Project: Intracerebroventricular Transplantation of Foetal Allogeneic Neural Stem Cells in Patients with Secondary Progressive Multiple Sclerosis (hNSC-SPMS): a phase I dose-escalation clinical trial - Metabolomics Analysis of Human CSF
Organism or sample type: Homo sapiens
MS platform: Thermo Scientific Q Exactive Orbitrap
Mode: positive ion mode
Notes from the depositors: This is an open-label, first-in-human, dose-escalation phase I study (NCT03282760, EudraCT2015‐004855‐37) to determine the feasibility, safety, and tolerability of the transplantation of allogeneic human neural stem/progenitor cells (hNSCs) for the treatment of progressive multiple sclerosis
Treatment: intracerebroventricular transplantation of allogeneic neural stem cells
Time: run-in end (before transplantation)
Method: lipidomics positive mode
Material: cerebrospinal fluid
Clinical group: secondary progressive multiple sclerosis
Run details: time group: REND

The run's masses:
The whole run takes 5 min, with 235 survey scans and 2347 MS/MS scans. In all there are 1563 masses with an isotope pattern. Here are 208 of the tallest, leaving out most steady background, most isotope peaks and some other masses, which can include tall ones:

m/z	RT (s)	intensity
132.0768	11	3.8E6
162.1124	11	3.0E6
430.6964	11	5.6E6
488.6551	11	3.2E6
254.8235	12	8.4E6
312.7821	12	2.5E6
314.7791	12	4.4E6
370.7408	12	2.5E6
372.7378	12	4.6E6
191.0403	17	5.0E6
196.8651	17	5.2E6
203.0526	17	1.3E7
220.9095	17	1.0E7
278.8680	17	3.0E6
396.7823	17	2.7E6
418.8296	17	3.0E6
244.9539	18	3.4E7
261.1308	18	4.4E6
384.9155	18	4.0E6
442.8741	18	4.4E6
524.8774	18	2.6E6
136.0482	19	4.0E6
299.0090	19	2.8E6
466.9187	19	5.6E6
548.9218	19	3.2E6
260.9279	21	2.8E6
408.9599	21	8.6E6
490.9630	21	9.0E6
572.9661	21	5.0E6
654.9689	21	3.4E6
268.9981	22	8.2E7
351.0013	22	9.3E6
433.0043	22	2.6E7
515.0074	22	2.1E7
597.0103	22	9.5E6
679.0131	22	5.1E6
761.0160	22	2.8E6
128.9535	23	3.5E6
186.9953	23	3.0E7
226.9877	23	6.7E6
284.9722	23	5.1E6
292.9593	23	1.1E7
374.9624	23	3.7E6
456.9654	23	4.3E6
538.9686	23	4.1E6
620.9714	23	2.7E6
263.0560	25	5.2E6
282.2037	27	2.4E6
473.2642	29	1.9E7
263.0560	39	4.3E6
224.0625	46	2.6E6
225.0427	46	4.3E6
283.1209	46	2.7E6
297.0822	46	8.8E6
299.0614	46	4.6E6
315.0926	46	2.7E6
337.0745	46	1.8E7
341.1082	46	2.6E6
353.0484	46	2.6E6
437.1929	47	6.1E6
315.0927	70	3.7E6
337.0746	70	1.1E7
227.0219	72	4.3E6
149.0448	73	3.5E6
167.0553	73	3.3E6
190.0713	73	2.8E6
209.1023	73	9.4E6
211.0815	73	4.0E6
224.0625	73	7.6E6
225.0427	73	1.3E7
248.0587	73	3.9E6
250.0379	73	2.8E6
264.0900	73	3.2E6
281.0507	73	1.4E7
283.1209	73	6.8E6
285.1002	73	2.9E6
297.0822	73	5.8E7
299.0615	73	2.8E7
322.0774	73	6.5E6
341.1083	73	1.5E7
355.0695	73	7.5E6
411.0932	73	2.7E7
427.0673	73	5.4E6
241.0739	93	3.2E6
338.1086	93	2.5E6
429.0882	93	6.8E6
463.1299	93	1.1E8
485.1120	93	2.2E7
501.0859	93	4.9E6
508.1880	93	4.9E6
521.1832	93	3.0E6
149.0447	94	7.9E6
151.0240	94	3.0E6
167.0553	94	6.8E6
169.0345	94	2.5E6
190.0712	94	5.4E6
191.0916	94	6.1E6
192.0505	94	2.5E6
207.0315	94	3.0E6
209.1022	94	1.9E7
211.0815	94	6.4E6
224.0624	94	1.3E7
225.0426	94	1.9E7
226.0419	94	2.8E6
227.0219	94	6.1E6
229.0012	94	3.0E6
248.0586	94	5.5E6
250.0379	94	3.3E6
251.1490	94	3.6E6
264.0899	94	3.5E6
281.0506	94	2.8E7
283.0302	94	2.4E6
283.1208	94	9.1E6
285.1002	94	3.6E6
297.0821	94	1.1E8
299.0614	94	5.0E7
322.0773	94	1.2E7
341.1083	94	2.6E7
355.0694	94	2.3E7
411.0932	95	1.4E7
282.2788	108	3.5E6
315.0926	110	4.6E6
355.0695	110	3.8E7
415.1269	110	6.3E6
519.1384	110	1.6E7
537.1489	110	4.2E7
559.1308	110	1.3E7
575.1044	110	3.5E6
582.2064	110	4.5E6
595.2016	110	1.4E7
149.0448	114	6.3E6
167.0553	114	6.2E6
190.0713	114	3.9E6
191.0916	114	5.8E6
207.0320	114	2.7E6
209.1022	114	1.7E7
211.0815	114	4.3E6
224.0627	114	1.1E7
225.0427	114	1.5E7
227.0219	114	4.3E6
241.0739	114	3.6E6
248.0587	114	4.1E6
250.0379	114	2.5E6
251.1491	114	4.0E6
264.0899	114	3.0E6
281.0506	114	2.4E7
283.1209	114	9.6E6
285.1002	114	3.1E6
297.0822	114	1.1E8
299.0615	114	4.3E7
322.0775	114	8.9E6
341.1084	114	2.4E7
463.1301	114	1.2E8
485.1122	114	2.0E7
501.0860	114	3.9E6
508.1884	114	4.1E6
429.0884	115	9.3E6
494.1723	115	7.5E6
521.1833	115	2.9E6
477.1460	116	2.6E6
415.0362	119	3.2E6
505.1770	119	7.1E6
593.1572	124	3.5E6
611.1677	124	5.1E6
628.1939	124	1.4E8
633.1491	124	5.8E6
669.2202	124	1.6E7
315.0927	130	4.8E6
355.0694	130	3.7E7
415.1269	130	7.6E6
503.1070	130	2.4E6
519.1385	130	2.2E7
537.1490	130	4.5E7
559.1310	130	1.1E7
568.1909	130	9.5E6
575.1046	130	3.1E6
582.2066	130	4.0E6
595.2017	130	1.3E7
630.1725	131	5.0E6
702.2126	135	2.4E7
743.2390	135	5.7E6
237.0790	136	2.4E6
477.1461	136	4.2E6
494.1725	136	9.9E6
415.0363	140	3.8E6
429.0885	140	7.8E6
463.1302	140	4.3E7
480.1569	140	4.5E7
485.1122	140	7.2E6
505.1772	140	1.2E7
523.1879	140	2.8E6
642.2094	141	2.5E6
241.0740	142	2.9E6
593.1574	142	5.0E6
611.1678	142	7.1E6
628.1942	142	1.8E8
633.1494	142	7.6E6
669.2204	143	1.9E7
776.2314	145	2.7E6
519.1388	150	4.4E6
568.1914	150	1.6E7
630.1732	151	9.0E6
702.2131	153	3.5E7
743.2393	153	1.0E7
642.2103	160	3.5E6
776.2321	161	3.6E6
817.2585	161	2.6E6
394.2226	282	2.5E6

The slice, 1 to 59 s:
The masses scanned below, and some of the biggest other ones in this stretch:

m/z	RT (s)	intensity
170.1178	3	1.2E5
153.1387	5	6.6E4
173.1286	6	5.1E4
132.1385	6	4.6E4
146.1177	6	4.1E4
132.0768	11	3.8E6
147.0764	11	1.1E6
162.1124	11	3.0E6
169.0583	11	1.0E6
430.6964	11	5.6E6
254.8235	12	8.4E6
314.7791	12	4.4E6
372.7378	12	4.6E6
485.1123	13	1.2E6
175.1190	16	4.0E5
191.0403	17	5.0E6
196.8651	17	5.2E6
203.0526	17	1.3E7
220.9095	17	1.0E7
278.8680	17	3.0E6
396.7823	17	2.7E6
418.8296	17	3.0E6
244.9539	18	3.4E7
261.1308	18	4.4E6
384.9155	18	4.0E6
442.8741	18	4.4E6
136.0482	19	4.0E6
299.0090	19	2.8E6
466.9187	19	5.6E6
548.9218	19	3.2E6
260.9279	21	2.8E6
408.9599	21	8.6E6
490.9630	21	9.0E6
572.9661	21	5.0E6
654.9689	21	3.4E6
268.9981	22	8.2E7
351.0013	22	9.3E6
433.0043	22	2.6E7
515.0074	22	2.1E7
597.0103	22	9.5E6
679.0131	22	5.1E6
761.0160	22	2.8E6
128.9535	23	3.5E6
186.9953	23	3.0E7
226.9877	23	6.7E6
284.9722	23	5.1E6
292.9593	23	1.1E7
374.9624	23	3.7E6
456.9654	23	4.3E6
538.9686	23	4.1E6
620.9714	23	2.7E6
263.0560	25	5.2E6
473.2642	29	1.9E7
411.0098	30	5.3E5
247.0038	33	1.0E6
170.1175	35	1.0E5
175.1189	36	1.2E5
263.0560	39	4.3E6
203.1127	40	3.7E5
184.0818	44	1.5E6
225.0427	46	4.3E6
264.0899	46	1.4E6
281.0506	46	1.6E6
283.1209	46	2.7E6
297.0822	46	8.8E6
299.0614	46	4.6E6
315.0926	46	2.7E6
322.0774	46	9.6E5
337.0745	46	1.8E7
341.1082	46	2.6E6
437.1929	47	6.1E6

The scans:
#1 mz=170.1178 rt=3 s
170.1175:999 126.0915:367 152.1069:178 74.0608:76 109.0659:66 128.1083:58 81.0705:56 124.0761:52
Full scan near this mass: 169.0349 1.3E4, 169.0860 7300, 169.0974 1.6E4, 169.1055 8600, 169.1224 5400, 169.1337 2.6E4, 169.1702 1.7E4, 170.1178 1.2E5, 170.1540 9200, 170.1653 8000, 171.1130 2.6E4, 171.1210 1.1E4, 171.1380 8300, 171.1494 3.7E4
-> Composition C9H16NO2+; not identified further.
Peak formulas, by exact mass: 170.1175 = C9H16NO2+ (precursor) | 152.1069 = C9H14NO+ | 128.1083 = C7H14NO+ | 126.0915 = C7H12NO+ | 124.0761 = C7H10NO+ | 109.0659 = C7H9O+ | 81.0705 = C6H9+ | 74.0608 = C3H8NO+

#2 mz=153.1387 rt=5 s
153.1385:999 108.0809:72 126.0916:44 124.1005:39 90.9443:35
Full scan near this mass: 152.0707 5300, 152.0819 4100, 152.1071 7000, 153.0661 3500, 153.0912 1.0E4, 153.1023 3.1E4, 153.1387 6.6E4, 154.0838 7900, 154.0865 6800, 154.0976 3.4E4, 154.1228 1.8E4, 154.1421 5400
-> Composition C9H17N2+; not identified further.
Peak formulas, by exact mass: 153.1385 = C9H17N2+ (precursor) | 108.0809 = C7H10N+

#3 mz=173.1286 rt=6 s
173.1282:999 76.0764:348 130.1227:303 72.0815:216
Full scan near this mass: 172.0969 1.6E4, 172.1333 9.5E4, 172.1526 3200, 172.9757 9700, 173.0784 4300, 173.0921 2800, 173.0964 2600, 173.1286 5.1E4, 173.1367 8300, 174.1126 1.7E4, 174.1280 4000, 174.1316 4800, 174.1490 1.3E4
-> Composition C8H17N2O2+; not identified further.
Peak formulas, by exact mass: 173.1282 = C8H17N2O2+ (precursor) | 130.1227 = C7H16NO+ | 76.0764 = C3H10NO+ | 72.0815 = C4H10N+

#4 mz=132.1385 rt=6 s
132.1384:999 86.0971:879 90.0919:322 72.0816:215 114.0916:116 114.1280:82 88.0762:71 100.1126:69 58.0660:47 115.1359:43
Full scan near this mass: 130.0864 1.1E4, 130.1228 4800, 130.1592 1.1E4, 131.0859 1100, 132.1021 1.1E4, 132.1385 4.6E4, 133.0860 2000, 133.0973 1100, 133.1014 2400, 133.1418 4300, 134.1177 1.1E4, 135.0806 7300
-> Composition C7H18NO+; not identified further. Likely class: Organonitrogen compounds.
Peak formulas, by exact mass: 132.1384 = C7H18NO+ (precursor) | 114.1280 = C7H16N+ | 100.1126 = C6H14N+ | 90.0919 = C4H12NO+ | 88.0762 = C4H10NO+ | 86.0971 = C5H12N+ | 72.0816 = C4H10N+ | 58.0660 = C3H8N+

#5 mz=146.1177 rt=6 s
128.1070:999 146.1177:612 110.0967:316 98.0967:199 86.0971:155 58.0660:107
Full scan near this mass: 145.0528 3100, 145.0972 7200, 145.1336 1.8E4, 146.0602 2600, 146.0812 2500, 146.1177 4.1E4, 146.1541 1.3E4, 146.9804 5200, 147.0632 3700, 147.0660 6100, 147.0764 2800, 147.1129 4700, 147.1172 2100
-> Composition C7H16NO2+; not identified further.
Peak formulas, by exact mass: 146.1177 = C7H16NO2+ (precursor) | 128.1070 = C7H14NO+ | 110.0967 = C7H12N+ | 98.0967 = C6H12N+ | 86.0971 = C5H12N+ | 58.0660 = C3H8N+

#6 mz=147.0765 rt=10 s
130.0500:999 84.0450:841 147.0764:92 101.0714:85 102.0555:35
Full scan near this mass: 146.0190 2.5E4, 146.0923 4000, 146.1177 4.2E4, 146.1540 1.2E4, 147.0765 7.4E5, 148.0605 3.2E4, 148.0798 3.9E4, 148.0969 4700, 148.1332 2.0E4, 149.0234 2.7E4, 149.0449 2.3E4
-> [M+H]+ of Glutamine (C5H10N2O3); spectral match. N=C(O)CCC(N)C(=O)O.
Peak formulas, by exact mass: 147.0764 = C5H11N2O3+ (precursor) | 130.0500 = C5H8NO3+ | 102.0555 = C4H8NO2+ | 101.0714 = C4H9N2O+ | 84.0450 = C4H6NO+

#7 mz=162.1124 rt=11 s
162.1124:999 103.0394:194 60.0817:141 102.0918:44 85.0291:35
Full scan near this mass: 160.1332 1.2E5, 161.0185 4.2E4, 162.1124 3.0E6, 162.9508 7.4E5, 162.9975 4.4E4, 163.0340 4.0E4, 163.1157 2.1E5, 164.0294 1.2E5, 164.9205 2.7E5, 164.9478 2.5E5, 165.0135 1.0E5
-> Composition C7H16NO3+; not identified further.
Peak formulas, by exact mass: 162.1124 = C7H16NO3+ (precursor) | 103.0394 = C4H7O3+ | 102.0918 = C5H12NO+ | 85.0291 = C4H5O2+ | 60.0817 = C3H10N+

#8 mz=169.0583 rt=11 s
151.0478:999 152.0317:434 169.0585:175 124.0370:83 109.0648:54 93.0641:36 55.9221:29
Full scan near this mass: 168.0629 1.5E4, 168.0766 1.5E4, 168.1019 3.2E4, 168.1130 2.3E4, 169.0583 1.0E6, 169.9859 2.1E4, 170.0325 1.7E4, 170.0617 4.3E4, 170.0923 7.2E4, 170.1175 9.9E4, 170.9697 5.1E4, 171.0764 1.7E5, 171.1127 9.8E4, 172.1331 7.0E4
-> Comes out with scan 6, and the two masses fit one molecule, C5H10N2O3, as [M+H]+ there and [M+Na]+ here. [M+Na]+ of C5H10N2O3: Glutamine, NC(=O)CCC(N)C(=O)O. Likely class: Carboxylic acids and derivatives.
Peak formulas, by exact mass: 169.0585 = C5H10N2NaO3+ (precursor) | 152.0317 = C5H7NNaO3+ | 151.0478 = C5H8N2NaO2+ | 124.0370 = C4H7NNaO2+
Ranked candidates for C5H10N2O3 [M+Na]+: Glutamine, NC(=O)CCC(N)C(=O)O (0.94) | not listed (0.06)

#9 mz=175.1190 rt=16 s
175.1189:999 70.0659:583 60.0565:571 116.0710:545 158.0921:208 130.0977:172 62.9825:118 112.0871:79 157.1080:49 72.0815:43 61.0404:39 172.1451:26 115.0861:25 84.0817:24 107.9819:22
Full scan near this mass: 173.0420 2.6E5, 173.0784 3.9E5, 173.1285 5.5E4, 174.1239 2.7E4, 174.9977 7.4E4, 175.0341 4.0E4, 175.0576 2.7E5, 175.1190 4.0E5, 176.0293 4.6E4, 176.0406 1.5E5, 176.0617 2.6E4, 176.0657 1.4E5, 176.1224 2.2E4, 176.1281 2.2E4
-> [M+H]+ of Arginine (C6H14N4O2); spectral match. N=C(N)NCCCC(N)C(=O)O Stereochemistry is not determined. Class: Organic acids and derivatives / Carboxylic acids and derivatives.
Peak formulas, by exact mass: 175.1189 = C6H15N4O2+ (precursor) | 158.0921 = C6H12N3O2+ | 157.1080 = C6H13N4O+ | 130.0977 = C5H12N3O+ | 116.0710 = C5H10NO2+ | 115.0861 = C5H11N2O+ | 112.0871 = C5H10N3+ | 72.0815 = C4H10N+ | 70.0659 = C4H8N+

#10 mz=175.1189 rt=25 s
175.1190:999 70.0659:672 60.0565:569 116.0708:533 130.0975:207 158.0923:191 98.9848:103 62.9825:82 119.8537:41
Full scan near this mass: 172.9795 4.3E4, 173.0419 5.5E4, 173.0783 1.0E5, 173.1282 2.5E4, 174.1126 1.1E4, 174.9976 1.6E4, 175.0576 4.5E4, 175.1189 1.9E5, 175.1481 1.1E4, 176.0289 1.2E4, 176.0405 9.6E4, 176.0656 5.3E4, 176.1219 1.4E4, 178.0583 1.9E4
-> Putatively Arginine (C6H14N4O2, [M+H]+): OC(=O)C(N)CCCNC(=N)N Isomers are not excluded. (Organic acids and derivatives > Carboxylic acids and derivatives).
Peak formulas, by exact mass: 175.1190 = C6H15N4O2+ (precursor) | 158.0923 = C6H12N3O2+ | 130.0975 = C5H12N3O+ | 116.0708 = C5H10NO2+ | 70.0659 = C4H8N+

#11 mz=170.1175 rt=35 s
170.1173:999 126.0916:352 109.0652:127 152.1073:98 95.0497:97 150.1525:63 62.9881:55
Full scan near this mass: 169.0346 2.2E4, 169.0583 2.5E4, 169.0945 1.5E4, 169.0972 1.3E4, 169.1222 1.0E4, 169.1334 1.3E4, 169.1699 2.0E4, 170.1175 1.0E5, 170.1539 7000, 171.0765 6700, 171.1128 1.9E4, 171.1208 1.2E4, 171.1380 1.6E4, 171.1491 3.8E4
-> Composition C9H16NO2+; not identified further.
Peak formulas, by exact mass: 170.1173 = C9H16NO2+ (precursor) | 152.1073 = C9H14NO+ | 126.0916 = C7H12NO+ | 109.0652 = C7H9O+ | 95.0497 = C6H7O+

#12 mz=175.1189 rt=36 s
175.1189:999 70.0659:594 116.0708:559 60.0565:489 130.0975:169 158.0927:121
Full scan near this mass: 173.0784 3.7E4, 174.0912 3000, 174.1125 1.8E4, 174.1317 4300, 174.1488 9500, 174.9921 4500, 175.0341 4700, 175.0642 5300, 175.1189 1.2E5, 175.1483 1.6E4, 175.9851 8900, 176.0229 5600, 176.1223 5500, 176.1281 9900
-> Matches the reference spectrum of Arginine. Formula C6H14N4O2, ion [M+H]+, structure N=C(N)NCCCC(N)C(=O)O. (Organic acids and derivatives > Carboxylic acids and derivatives).
Peak formulas, by exact mass: 175.1189 = C6H15N4O2+ (precursor) | 158.0927 = C6H12N3O2+ | 130.0975 = C5H12N3O+ | 116.0708 = C5H10NO2+ | 70.0659 = C4H8N+

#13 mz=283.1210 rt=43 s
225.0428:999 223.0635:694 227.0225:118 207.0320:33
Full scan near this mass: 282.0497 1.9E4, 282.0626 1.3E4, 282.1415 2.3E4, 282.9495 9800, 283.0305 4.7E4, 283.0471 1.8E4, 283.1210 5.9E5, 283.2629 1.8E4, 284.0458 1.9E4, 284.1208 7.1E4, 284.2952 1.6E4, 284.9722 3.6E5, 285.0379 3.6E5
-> Likely siloxane background ion.

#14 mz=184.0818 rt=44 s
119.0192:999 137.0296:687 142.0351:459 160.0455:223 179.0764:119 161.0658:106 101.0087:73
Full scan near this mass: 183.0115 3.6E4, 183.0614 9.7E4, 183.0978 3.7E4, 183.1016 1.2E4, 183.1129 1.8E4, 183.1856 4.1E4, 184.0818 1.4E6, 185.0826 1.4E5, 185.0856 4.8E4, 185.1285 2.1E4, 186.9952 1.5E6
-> Probably not a sample metabolite as such: magnesium adduct ion, MgC7H14NO3+.

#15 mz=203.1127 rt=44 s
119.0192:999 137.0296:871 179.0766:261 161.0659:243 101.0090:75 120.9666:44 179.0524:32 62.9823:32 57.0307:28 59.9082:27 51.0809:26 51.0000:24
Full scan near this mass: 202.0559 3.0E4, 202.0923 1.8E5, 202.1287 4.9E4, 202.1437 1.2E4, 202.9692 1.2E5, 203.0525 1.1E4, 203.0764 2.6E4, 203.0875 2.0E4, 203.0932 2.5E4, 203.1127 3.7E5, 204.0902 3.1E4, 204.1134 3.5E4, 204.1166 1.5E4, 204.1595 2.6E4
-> Probably not a sample metabolite as such: magnesium adduct ion, MgC8H19O4+.

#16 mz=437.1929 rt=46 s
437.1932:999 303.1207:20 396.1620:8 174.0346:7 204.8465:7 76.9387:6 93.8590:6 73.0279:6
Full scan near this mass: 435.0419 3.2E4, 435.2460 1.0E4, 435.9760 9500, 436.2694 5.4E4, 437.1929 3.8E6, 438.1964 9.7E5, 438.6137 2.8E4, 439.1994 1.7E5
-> Best ion formula, uncertain: C24H30NaO6+. This scan alone may not settle the call.

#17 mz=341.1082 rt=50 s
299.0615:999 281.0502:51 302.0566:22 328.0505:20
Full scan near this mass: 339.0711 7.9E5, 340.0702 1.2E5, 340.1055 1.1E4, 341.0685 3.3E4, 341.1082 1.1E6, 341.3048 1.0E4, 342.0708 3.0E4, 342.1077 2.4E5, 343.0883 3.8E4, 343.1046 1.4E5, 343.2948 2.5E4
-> Likely siloxane background ion.

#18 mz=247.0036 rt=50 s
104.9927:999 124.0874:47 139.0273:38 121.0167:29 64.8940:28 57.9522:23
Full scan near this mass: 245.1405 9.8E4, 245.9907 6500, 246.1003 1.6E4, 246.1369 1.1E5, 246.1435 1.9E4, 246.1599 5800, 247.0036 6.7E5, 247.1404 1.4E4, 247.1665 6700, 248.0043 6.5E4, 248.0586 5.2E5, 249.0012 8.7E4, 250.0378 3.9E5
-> Candidate ion formulas, none certain: C7H7N2O6S+ 0.11.

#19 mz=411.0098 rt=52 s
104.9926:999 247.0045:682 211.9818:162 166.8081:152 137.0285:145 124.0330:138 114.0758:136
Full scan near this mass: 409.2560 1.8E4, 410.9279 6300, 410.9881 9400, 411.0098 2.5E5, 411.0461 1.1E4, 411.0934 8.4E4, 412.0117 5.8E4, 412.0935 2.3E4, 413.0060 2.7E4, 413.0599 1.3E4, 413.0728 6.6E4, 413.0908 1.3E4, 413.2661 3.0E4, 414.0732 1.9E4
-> Candidate ion formulas, none certain: C10H13N4O10P2+ 0.39.

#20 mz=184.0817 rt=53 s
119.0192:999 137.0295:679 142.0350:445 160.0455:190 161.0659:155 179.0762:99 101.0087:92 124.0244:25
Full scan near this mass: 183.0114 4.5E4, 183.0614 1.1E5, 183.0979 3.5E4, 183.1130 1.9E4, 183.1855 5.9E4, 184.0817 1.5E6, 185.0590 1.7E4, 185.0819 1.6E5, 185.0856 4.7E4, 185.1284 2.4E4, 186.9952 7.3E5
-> Probably not a sample metabolite as such: magnesium adduct ion, MgC7H14NO3+.

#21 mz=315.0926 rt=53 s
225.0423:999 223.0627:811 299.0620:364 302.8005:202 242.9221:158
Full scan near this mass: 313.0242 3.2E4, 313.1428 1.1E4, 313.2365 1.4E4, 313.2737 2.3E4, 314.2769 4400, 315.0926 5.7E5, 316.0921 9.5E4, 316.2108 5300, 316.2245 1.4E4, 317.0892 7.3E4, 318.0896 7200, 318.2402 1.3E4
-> Likely siloxane background ion. This scan alone may not settle the call.

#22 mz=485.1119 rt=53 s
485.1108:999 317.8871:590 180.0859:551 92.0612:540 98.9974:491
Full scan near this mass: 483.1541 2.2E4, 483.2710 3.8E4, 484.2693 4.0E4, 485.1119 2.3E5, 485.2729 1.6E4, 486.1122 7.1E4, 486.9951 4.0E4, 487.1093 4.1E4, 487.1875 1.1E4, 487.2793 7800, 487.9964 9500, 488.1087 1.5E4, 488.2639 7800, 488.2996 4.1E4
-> Best ion formula, uncertain: C23H21F3N2NaO3S+. This ion alone may not settle the call.

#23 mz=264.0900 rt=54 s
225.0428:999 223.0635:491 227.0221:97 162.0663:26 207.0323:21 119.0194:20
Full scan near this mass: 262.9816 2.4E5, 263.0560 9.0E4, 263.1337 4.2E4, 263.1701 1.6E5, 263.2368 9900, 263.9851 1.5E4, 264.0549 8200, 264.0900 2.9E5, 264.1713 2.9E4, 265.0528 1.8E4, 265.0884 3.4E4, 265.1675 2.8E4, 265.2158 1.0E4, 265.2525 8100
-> Likely siloxane background ion.

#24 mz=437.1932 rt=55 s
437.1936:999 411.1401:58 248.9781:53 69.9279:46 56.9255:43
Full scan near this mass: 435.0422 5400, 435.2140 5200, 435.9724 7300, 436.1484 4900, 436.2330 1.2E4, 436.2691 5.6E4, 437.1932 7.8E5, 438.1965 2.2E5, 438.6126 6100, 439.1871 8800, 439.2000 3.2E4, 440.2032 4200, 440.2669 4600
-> Best ion formula, uncertain: C24H30NaO6+. This scan alone may not settle the call.

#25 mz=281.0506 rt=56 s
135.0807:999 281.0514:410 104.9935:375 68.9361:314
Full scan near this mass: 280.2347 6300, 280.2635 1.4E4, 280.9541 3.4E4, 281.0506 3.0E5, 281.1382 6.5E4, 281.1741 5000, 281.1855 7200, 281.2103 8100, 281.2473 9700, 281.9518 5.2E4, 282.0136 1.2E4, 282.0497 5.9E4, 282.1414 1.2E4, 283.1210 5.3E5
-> Likely siloxane background ion. This scan alone may not settle the call.

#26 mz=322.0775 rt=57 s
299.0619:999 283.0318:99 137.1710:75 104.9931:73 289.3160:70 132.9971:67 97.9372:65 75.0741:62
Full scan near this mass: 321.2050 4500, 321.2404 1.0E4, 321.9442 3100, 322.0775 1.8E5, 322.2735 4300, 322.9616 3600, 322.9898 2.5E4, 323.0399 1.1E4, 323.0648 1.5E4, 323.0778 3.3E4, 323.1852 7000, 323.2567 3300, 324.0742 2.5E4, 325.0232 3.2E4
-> Likely siloxane background ion.

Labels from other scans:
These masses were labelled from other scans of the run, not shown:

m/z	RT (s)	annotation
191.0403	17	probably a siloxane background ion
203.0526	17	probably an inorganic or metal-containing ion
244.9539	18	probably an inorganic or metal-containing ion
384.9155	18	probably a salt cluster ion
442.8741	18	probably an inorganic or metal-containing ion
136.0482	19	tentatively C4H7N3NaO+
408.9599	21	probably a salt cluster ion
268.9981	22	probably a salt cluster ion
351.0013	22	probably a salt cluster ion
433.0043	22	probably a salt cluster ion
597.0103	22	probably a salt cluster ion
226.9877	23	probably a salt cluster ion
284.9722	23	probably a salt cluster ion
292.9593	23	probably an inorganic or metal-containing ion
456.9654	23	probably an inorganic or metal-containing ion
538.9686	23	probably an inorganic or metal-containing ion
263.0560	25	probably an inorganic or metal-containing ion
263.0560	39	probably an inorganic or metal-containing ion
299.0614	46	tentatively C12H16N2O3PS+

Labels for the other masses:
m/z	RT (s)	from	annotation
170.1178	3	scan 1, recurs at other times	C9H16NO2+ (perhaps background, or a peak's tail)
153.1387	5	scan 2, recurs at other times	C9H17N2+ (perhaps background, or a peak's tail)
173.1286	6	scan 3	C8H17N2O2+
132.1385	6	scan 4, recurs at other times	C7H18NO+ (perhaps background, or a peak's tail)
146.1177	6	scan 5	C7H16NO2+
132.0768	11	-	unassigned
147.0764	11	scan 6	putatively Glutamine, C5H10N2O3 [M+H]+
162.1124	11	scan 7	C7H16NO3+
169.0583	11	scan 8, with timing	probably [M+Na]+ of the molecule that gives 147.0764 (putatively Glutamine)
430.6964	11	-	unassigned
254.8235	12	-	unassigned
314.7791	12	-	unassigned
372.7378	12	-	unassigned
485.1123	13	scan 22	tentatively C23H21F3N2NaO3S+
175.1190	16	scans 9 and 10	putatively Arginine, C6H14N4O2 [M+H]+
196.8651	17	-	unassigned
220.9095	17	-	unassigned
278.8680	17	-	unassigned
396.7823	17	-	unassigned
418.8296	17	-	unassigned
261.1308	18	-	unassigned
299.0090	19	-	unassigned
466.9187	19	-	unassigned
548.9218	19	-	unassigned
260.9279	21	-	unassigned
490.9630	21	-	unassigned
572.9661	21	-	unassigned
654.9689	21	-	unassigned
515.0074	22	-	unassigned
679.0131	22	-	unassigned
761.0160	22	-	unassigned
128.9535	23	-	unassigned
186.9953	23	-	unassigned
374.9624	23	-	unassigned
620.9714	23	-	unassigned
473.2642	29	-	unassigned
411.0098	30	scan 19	unassigned
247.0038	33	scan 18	unassigned
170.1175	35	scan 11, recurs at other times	C9H16NO2+ (perhaps background, or a peak's tail)
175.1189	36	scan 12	putatively Arginine, C6H14N4O2 [M+H]+
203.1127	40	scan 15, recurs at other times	probably a magnesium adduct ion (perhaps background, or a peak's tail)
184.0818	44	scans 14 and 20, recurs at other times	probably a magnesium adduct ion (perhaps background, or a peak's tail)
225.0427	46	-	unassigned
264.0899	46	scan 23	probably a siloxane background ion
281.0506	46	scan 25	probably a siloxane background ion
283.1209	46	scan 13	probably a siloxane background ion
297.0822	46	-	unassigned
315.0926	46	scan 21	probably a siloxane background ion
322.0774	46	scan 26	probably a siloxane background ion
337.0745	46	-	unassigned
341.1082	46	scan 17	probably a siloxane background ion
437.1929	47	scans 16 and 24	tentatively C24H30NaO6+

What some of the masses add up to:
- At 11 s, 2 masses probably come from one molecule, putatively Glutamine (C5H10N2O3): 147.0764 [M+H]+ and 169.0583 [M+Na]+.